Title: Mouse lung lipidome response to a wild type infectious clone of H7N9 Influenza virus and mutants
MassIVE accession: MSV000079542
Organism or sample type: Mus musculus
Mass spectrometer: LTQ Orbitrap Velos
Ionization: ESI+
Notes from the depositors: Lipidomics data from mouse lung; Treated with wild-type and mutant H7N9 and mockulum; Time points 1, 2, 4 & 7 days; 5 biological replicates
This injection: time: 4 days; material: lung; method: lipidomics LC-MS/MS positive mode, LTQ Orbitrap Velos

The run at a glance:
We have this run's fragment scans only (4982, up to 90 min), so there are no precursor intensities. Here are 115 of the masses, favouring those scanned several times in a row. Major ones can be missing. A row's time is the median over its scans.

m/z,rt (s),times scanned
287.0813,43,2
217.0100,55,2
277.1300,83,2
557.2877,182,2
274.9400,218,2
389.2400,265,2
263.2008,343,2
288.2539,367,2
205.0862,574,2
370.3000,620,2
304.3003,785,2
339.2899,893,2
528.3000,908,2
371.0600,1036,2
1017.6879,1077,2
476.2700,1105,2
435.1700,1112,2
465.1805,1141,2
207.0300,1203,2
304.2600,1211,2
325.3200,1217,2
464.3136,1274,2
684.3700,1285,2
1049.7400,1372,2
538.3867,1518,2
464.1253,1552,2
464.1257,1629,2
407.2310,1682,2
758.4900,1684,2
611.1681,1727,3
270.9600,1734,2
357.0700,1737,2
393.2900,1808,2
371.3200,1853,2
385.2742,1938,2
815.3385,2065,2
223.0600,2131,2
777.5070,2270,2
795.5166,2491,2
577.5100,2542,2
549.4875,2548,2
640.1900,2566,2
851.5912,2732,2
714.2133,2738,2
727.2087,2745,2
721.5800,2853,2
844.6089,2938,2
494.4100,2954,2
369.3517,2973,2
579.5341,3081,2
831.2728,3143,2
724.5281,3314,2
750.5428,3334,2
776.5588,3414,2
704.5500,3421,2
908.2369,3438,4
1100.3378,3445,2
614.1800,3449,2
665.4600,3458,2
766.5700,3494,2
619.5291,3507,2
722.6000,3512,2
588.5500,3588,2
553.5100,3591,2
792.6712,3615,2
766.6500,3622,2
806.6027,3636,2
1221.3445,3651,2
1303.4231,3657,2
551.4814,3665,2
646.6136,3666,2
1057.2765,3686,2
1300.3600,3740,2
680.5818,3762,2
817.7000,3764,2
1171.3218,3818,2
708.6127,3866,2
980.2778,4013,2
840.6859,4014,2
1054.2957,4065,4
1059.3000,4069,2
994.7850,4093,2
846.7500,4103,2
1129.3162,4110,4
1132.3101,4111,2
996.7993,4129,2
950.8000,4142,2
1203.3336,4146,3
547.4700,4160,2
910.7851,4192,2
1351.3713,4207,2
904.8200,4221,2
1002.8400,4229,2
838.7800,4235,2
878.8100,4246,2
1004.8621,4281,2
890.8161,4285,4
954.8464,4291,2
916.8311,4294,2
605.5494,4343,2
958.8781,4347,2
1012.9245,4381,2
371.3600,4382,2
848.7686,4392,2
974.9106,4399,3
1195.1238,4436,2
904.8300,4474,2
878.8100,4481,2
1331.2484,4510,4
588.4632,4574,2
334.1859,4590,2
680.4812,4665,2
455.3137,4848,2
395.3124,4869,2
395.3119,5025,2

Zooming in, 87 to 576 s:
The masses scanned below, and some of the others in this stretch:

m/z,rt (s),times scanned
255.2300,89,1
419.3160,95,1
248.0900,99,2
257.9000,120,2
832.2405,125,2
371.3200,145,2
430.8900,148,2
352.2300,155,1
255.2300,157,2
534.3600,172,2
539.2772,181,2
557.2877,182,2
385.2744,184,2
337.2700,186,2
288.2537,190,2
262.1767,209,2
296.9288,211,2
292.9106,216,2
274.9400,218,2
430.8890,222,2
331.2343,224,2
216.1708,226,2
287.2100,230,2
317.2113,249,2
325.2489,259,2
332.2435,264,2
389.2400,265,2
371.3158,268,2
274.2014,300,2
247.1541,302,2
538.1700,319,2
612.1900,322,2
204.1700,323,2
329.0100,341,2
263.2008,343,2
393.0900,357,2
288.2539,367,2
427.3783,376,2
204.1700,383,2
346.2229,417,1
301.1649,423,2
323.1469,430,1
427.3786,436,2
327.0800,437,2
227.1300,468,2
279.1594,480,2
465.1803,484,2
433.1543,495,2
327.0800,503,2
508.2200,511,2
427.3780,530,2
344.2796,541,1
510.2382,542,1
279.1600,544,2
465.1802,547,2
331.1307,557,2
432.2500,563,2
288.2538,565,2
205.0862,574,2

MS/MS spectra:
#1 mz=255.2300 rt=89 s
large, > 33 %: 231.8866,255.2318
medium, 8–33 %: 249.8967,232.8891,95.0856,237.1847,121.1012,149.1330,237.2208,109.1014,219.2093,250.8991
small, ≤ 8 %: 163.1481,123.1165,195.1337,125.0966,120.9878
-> Precursor loses H2O to 237.2208. By mass alone: 123.1165 C9H15+, 95.0856 C7H11+. No formula scored well. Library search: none.

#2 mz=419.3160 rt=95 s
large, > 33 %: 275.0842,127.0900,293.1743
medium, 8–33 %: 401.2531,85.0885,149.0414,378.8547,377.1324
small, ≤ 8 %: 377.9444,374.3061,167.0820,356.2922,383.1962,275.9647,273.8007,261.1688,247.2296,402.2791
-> Tentative composition C26H43O4+. A better scan would help confirm this. Much of the strong signal is not assigned to this ion.

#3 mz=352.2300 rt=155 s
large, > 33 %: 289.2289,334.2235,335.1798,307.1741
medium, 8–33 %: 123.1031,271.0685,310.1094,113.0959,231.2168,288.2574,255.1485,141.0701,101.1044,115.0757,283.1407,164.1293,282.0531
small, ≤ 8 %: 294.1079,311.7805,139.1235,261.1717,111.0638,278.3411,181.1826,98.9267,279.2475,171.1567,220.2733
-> By mass alone: 141.0701 C11H9+, 139.1235 C8H15N2+, 115.0757 C6H11O2+. No formula scored well. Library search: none.

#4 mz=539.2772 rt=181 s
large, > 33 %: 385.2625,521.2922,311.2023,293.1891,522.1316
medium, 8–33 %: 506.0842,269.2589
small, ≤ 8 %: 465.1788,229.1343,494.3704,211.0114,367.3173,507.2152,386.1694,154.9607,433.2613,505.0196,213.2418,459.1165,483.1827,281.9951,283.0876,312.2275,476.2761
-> Tentative composition C28H44O8P+. This ion alone may not settle the call.

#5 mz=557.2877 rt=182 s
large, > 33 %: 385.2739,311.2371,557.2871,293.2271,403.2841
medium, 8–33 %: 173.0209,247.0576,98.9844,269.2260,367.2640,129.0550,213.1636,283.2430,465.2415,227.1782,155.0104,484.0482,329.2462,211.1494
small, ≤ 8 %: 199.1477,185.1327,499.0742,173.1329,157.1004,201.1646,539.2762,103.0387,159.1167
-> Likely the lipid LPG 22:6 (C28H45O9P, [M+H]+). (p = 0.84).
Fragment ions: 557.2871 precursor | 539.2762 C28H44O8P+ loss of H2O | 465.2415 C25H38O6P+ loss of C3H8O3 | 403.2841 C25H39O4+ loss of C3H7O5P | 385.2739 C25H37O3+ loss of C3H9O6P | 367.2640 C25H35O2+ | 311.2371 C22H31O+ | 293.2271 C22H29+ | 283.2430 C21H31+ | 269.2260 C20H29+ | 247.0576 C6H16O8P+ | 213.1636 C16H21+ | 211.1494 C16H19+ | 201.1646 C15H21+ | 199.1477 C15H19+ | 185.1327 C14H17+ | 173.1329 C13H17+ | 173.0209 C3H10O6P+ | 159.1167 C12H15+ | 155.0104 C3H8O5P+ | 129.0550 C6H9O3+ | 103.0387 C4H7O3+ | 98.9844 H4O4P+

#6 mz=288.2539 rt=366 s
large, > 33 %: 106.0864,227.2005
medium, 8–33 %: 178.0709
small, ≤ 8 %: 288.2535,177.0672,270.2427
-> Likely Lauryl diethanolamide, CCCCCCCCCCCC(=O)N(CCO)CCO or a close isomer (C16H33NO3, [M+H]+). (p = 0.82).
Chance of each structure for C16H33NO3 [M+H]+: Lauryl diethanolamide, CCCCCCCCCCCC(=O)N(CCO)CCO 0.43 | none of these 0.57
Fragment ions: 288.2535 precursor | 270.2427 C16H32NO2+ loss of H2O | 227.2005 C14H27O2+ loss of C2H7NO | 106.0864 C4H12NO2+ loss of C12H22O

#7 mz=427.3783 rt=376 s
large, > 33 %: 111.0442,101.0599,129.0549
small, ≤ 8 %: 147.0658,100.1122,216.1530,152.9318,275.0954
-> Likely formula C26H50O4 ([M+H]+, ion C26H51O4+). (p = 0.99). Likely class: Fatty Acyls.
Chance of each structure for C26H50O4 [M+H]+: bis(8-methylnonyl) hexanedioate, CC(C)CCCCCCCOC(=O)CCCCC(=O)OCCCCCCCC(C)C 0.21 | didecyl hexanedioate, CCCCCCCCCCOC(=O)CCCCC(=O)OCCCCCCCCCC 0.08 | bis(5-methyl-2-propan-2-ylhexyl) hexanedioate, CC(C)CCC(COC(=O)CCCCC(=O)OCC(CCC(C)C)C(C)C)C(C)C 0.03 | none of these 0.68
Fragment ions: 147.0658 C6H11O4+ | 129.0549 C6H9O3+ | 111.0442 C6H7O2+ | 101.0599 C5H9O2+

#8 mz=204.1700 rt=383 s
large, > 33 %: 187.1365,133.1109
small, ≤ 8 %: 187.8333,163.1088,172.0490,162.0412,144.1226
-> The ion is C9H22N3O2+. A better scan would help confirm this. Much of the strong signal is not assigned to this ion.

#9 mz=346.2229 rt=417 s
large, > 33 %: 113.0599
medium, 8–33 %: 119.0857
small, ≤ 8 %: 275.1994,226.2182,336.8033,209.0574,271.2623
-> By mass alone: 119.0857 C9H11+, 113.0599 C6H9O2+. Formula candidates: C17H32NO6+ 0.23. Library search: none.

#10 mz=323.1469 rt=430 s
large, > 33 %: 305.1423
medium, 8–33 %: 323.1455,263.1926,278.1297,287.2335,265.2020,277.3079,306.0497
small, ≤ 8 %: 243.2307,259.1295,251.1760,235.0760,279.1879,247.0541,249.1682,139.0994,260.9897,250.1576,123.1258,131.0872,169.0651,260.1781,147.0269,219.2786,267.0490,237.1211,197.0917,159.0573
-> Tentative composition C15H24NaO6+. The call may need more than this one scan. Much of the strong signal is not assigned to this ion.

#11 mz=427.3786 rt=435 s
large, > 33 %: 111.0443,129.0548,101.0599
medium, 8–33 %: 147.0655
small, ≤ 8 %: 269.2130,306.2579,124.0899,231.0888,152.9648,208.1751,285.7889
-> Likely formula C26H50O4 ([M+H]+, ion C26H51O4+). (p = 0.99). Likely class: Fatty Acyls.
Chance of each structure for C26H50O4 [M+H]+: bis(8-methylnonyl) hexanedioate, CC(C)CCCCCCCOC(=O)CCCCC(=O)OCCCCCCCC(C)C 0.21 | didecyl hexanedioate, CCCCCCCCCCOC(=O)CCCCC(=O)OCCCCCCCCCC 0.08 | bis(5-methyl-2-propan-2-ylhexyl) hexanedioate, CC(C)CCC(COC(=O)CCCCC(=O)OCC(CCC(C)C)C(C)C)C(C)C 0.03 | none of these 0.68
Fragment ions: 147.0655 C6H11O4+ | 129.0548 C6H9O3+ | 111.0443 C6H7O2+ | 101.0599 C5H9O2+

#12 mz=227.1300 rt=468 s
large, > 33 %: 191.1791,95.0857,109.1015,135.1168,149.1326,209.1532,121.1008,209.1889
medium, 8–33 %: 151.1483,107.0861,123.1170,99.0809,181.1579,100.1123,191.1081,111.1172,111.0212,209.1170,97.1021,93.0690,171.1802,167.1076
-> Precursor loses 2 H2O to 191.1081. By mass alone: 167.1076 C10H15O2+, 151.1483 C11H19+, 149.1326 C11H17+, 135.1168 C10H15+, 123.1170 C9H15+, 121.1008 C9H13+, 111.1172 C8H15+, 109.1015 C8H13+, 107.0861 C8H11+, 100.1123 C6H14N+, 99.0809 C6H11O+, 95.0857 C7H11+. No formula scored well. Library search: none.

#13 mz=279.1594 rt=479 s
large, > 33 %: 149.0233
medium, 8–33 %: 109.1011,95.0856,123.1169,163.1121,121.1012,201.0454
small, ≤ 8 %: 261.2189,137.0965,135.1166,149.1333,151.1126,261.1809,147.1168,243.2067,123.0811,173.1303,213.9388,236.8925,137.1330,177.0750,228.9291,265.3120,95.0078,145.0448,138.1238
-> Likely formula C16H22O4 ([M+H]+, ion C16H23O4+). (p = 1.00). Likely class: Benzene and substituted derivatives.
Chance of each structure for C16H22O4 [M+H]+: Dibutyl phthalate, CCCCOC(=O)c1ccccc1C(=O)OCCCC 0.20 | Diisobutyl phthalate, CC(C)COC(=O)c1ccccc1C(=O)OCC(C)C 0.08 | Di-tert-butyl phthalate, CC(C)(C)OC(=O)c1ccccc1C(=O)OC(C)(C)C 0.03 | Octyl hydrogen phthalate, CCCCCCCCOC(=O)c1ccccc1C(=O)O 0.03 | none of these 0.66
Fragment ions: 163.1121 C11H15O+ loss of C5H8O3 | 151.1126 C10H15O+ loss of C6H8O3 | 149.1333 C11H17+ loss of C5H6O4 | 149.0233 C8H5O3+ loss of C8H18O | 147.1168 C11H15+ loss of C5H8O4 | 137.1330 C10H17+ loss of C6H6O4 | 137.0965 C9H13O+ loss of C7H10O3 | 135.1166 C10H15+ loss of C6H8O4 | 123.1169 C9H15+ loss of C7H8O4 | 123.0811 C8H11O+ loss of C8H12O3 | 121.1012 C9H13+ loss of C7H10O4 | 109.1011 C8H13+ loss of C8H10O4 | 95.0856 C7H11+ loss of C9H12O4

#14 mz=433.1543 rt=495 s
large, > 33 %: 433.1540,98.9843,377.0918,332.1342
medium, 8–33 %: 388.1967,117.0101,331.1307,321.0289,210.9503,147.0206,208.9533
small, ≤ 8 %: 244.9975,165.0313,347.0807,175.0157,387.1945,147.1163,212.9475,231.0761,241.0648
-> Tentative composition C19H31O7P2+. (p = 0.53).
Chance of each structure for C19H30O7P2 [M+H]+: CC(C)(C)c1ccc(OP2(=O)OCC3(COP(=O)(O)C3)CO2)c(C(C)(C)C)c1 (in silico) 0.13 | none of these 0.87
Fragment ions: 433.1540 precursor | 377.0918 C15H23O7P2+ loss of C4H8 | 347.0807 C14H21O6P2+ loss of C5H10O | 321.0289 C11H15O7P2+ loss of C8H16 | 244.9975 C5H11O7P2+ loss of C14H20 | 175.0157 C6H8O4P+ | 165.0313 C5H10O4P+ | 147.1163 C11H15+ | 147.0206 C5H8O3P+ | 98.9843 H4O4P+

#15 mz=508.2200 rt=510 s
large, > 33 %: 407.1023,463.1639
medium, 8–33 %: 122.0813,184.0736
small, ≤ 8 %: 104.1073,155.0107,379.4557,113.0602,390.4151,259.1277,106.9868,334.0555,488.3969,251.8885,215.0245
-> Precursor loses C2H7N to 463.1639. By mass alone: 122.0813 C4H12NO3+, 104.1073 C5H14NO+. No formula scored well. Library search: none.

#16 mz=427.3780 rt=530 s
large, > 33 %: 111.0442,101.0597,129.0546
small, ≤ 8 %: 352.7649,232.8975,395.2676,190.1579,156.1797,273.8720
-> Likely formula C26H50O4 ([M+H]+, ion C26H51O4+). (p = 0.99). Likely class: Fatty Acyls.
Chance of each structure for C26H50O4 [M+H]+: bis(8-methylnonyl) hexanedioate, CC(C)CCCCCCCOC(=O)CCCCC(=O)OCCCCCCCC(C)C 0.21 | didecyl hexanedioate, CCCCCCCCCCOC(=O)CCCCC(=O)OCCCCCCCCCC 0.08 | bis(5-methyl-2-propan-2-ylhexyl) hexanedioate, CC(C)CCC(COC(=O)CCCCC(=O)OCC(CCC(C)C)C(C)C)C(C)C 0.03 | none of these 0.68
Fragment ions: 129.0546 C6H9O3+ | 111.0442 C6H7O2+ | 101.0597 C5H9O2+

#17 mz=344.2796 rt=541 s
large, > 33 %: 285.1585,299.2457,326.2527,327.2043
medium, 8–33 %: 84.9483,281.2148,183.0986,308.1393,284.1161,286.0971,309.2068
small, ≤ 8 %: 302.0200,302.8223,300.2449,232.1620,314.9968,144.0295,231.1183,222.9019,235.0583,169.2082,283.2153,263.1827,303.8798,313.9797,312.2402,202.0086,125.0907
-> Tentative composition C19H38NO4+. Much of the strong signal is not assigned to this ion.

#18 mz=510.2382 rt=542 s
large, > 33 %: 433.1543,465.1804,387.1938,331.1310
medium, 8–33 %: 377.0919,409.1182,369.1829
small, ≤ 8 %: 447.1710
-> Precursor loses C2H7N to 465.1804. Formula candidates: C31H32N3O4+ 0.40. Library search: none.

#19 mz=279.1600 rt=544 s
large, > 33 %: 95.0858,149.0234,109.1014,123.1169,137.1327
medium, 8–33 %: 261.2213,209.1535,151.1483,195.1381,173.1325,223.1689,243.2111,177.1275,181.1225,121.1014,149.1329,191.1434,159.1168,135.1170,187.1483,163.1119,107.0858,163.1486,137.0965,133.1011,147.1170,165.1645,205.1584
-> Likely formula C16H22O4 ([M+H]+, ion C16H23O4+). (p = 0.95). Likely class: Benzene and substituted derivatives.
Fragment ions: 223.1689 C14H23O2+ loss of C2O2 | 209.1535 C13H21O2+ loss of C3H2O2 | 205.1584 C14H21O+ loss of C2H2O3 | 195.1381 C12H19O2+ loss of C4H4O2 | 191.1434 C13H19O+ loss of C3H4O3 | 187.1483 C14H19+ loss of C2H4O4 | 181.1225 C11H17O2+ loss of C5H6O2 | 177.1275 C12H17O+ loss of C4H6O3 | 173.1325 C13H17+ loss of C3H6O4 | 165.1645 C12H21+ loss of C4H2O4 | 163.1486 C12H19+ loss of C4H4O4 | 163.1119 C11H15O+ loss of C5H8O3 | 159.1168 C12H15+ loss of C4H8O4 | 151.1483 C11H19+ loss of C5H4O4 | 149.1329 C11H17+ loss of C5H6O4 | 149.0234 C8H5O3+ loss of C8H18O | 147.1170 C11H15+ loss of C5H8O4 | 137.1327 C10H17+ loss of C6H6O4 | 137.0965 C9H13O+ loss of C7H10O3 | 135.1170 C10H15+ loss of C6H8O4 | 133.1011 C10H13+ loss of C6H10O4 | 123.1169 C9H15+ loss of C7H8O4 | 121.1014 C9H13+ loss of C7H10O4 | 109.1014 C8H13+ loss of C8H10O4 | 107.0858 C8H11+ loss of C8H12O4 | 95.0858 C7H11+ loss of C9H12O4

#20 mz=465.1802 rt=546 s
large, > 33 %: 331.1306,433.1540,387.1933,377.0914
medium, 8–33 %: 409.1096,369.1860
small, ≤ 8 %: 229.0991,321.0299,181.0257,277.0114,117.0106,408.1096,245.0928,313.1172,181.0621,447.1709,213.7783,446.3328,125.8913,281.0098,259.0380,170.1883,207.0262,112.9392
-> Precursor loses CH4O to 433.1540. No formula scored well. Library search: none.

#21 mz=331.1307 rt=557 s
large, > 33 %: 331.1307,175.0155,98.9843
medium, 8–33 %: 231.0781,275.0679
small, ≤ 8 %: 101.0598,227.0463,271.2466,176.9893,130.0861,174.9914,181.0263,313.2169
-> Tentative composition C15H24O6P+. (p = 0.50).
Chance of each structure for C15H23O6P [M+H]+: CCCCOP(=O)(OCC1(CO)COC1)Oc1ccccc1 (in silico) 0.15 | none of these 0.85
Fragment ions: 331.1307 precursor | 275.0679 C11H16O6P+ loss of C4H8 | 231.0781 C10H16O4P+ loss of C5H8O2 | 227.0463 C10H12O4P+ loss of C5H12O2 | 175.0155 C6H8O4P+ loss of C9H16O2 | 101.0598 C5H9O2+ | 98.9843 H4O4P+

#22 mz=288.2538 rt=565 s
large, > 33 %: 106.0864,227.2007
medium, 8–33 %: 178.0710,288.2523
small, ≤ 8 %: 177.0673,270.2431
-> Likely Lauryl diethanolamide, CCCCCCCCCCCC(=O)N(CCO)CCO or a close isomer (C16H33NO3, [M+H]+). (p = 0.83). Likely class: Fatty Acyls.
Chance of each structure for C16H33NO3 [M+H]+: Lauryl diethanolamide, CCCCCCCCCCCC(=O)N(CCO)CCO 0.43 | none of these 0.57
Fragment ions: 288.2523 precursor | 270.2431 C16H32NO2+ loss of H2O | 227.2007 C14H27O2+ loss of C2H7NO | 106.0864 C4H12NO2+ loss of C12H22O

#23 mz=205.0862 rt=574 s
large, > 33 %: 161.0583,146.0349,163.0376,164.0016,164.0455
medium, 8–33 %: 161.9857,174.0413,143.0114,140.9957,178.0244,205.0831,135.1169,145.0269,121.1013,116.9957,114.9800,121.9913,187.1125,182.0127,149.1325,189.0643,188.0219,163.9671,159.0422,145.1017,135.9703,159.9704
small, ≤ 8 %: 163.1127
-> Tentative composition C12H13O3+. The call may need more than this one scan.

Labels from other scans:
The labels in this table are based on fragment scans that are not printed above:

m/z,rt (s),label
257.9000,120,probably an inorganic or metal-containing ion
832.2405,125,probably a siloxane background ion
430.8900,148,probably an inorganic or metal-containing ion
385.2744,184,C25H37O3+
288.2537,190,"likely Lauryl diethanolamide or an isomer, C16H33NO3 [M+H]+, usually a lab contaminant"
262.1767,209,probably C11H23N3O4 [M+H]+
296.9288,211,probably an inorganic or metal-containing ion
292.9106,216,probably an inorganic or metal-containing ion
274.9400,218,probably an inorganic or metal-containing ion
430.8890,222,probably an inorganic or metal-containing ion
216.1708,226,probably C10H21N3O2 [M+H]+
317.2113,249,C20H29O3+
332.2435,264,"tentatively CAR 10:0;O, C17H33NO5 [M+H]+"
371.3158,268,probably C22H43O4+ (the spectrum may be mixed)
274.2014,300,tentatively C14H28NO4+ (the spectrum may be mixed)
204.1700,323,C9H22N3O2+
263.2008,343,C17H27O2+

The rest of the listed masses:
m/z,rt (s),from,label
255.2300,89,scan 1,not assigned
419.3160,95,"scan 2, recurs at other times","tentatively C26H43O4+ (the spectrum may be mixed) (perhaps background, or a peak's tail)"
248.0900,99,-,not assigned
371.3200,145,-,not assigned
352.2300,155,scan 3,not assigned
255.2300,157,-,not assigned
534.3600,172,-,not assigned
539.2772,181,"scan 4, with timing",probably [M+H-H2O]+ of the molecule that gives 557.2877 (likely LPG 22:6)
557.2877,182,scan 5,"likely LPG 22:6, C28H45O9P [M+H]+"
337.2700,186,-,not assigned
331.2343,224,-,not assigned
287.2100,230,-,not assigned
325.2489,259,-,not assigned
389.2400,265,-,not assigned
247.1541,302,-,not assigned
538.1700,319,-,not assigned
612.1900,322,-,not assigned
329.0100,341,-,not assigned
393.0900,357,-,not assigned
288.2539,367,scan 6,"likely Lauryl diethanolamide or an isomer, C16H33NO3 [M+H]+, usually a lab contaminant"
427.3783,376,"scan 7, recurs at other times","probably C26H50O4 [M+H]+ (perhaps background, or a peak's tail)"
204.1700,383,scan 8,probably C9H22N3O2+ (the spectrum may be mixed)
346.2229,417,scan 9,not assigned
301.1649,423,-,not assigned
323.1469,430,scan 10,tentatively C15H24NaO6+ (the spectrum may be mixed)
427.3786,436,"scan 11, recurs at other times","probably C26H50O4 [M+H]+ (perhaps background, or a peak's tail)"
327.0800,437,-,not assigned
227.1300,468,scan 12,not assigned
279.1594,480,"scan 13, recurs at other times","probably C16H22O4 [M+H]+ (perhaps background, or a peak's tail)"
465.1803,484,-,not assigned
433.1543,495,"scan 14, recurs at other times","tentatively C19H31O7P2+ (perhaps background, or a peak's tail)"
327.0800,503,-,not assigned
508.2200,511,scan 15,not assigned
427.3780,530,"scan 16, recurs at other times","probably C26H50O4 [M+H]+ (perhaps background, or a peak's tail)"
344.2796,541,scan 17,tentatively C19H38NO4+ (the spectrum may be mixed)
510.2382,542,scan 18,not assigned
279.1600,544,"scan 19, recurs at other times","probably C16H22O4 [M+H]+ (perhaps background, or a peak's tail)"
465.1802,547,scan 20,not assigned
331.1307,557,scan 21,tentatively C15H24O6P+
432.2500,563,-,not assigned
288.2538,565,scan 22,"likely Lauryl diethanolamide or an isomer, C16H33NO3 [M+H]+, usually a lab contaminant"
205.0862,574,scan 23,tentatively C12H13O3+

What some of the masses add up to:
- At 182 s, 2 masses probably come from one molecule, likely LPG 22:6 (C28H45O9P): 557.2877 [M+H]+ and 539.2772 [M+H-H2O]+.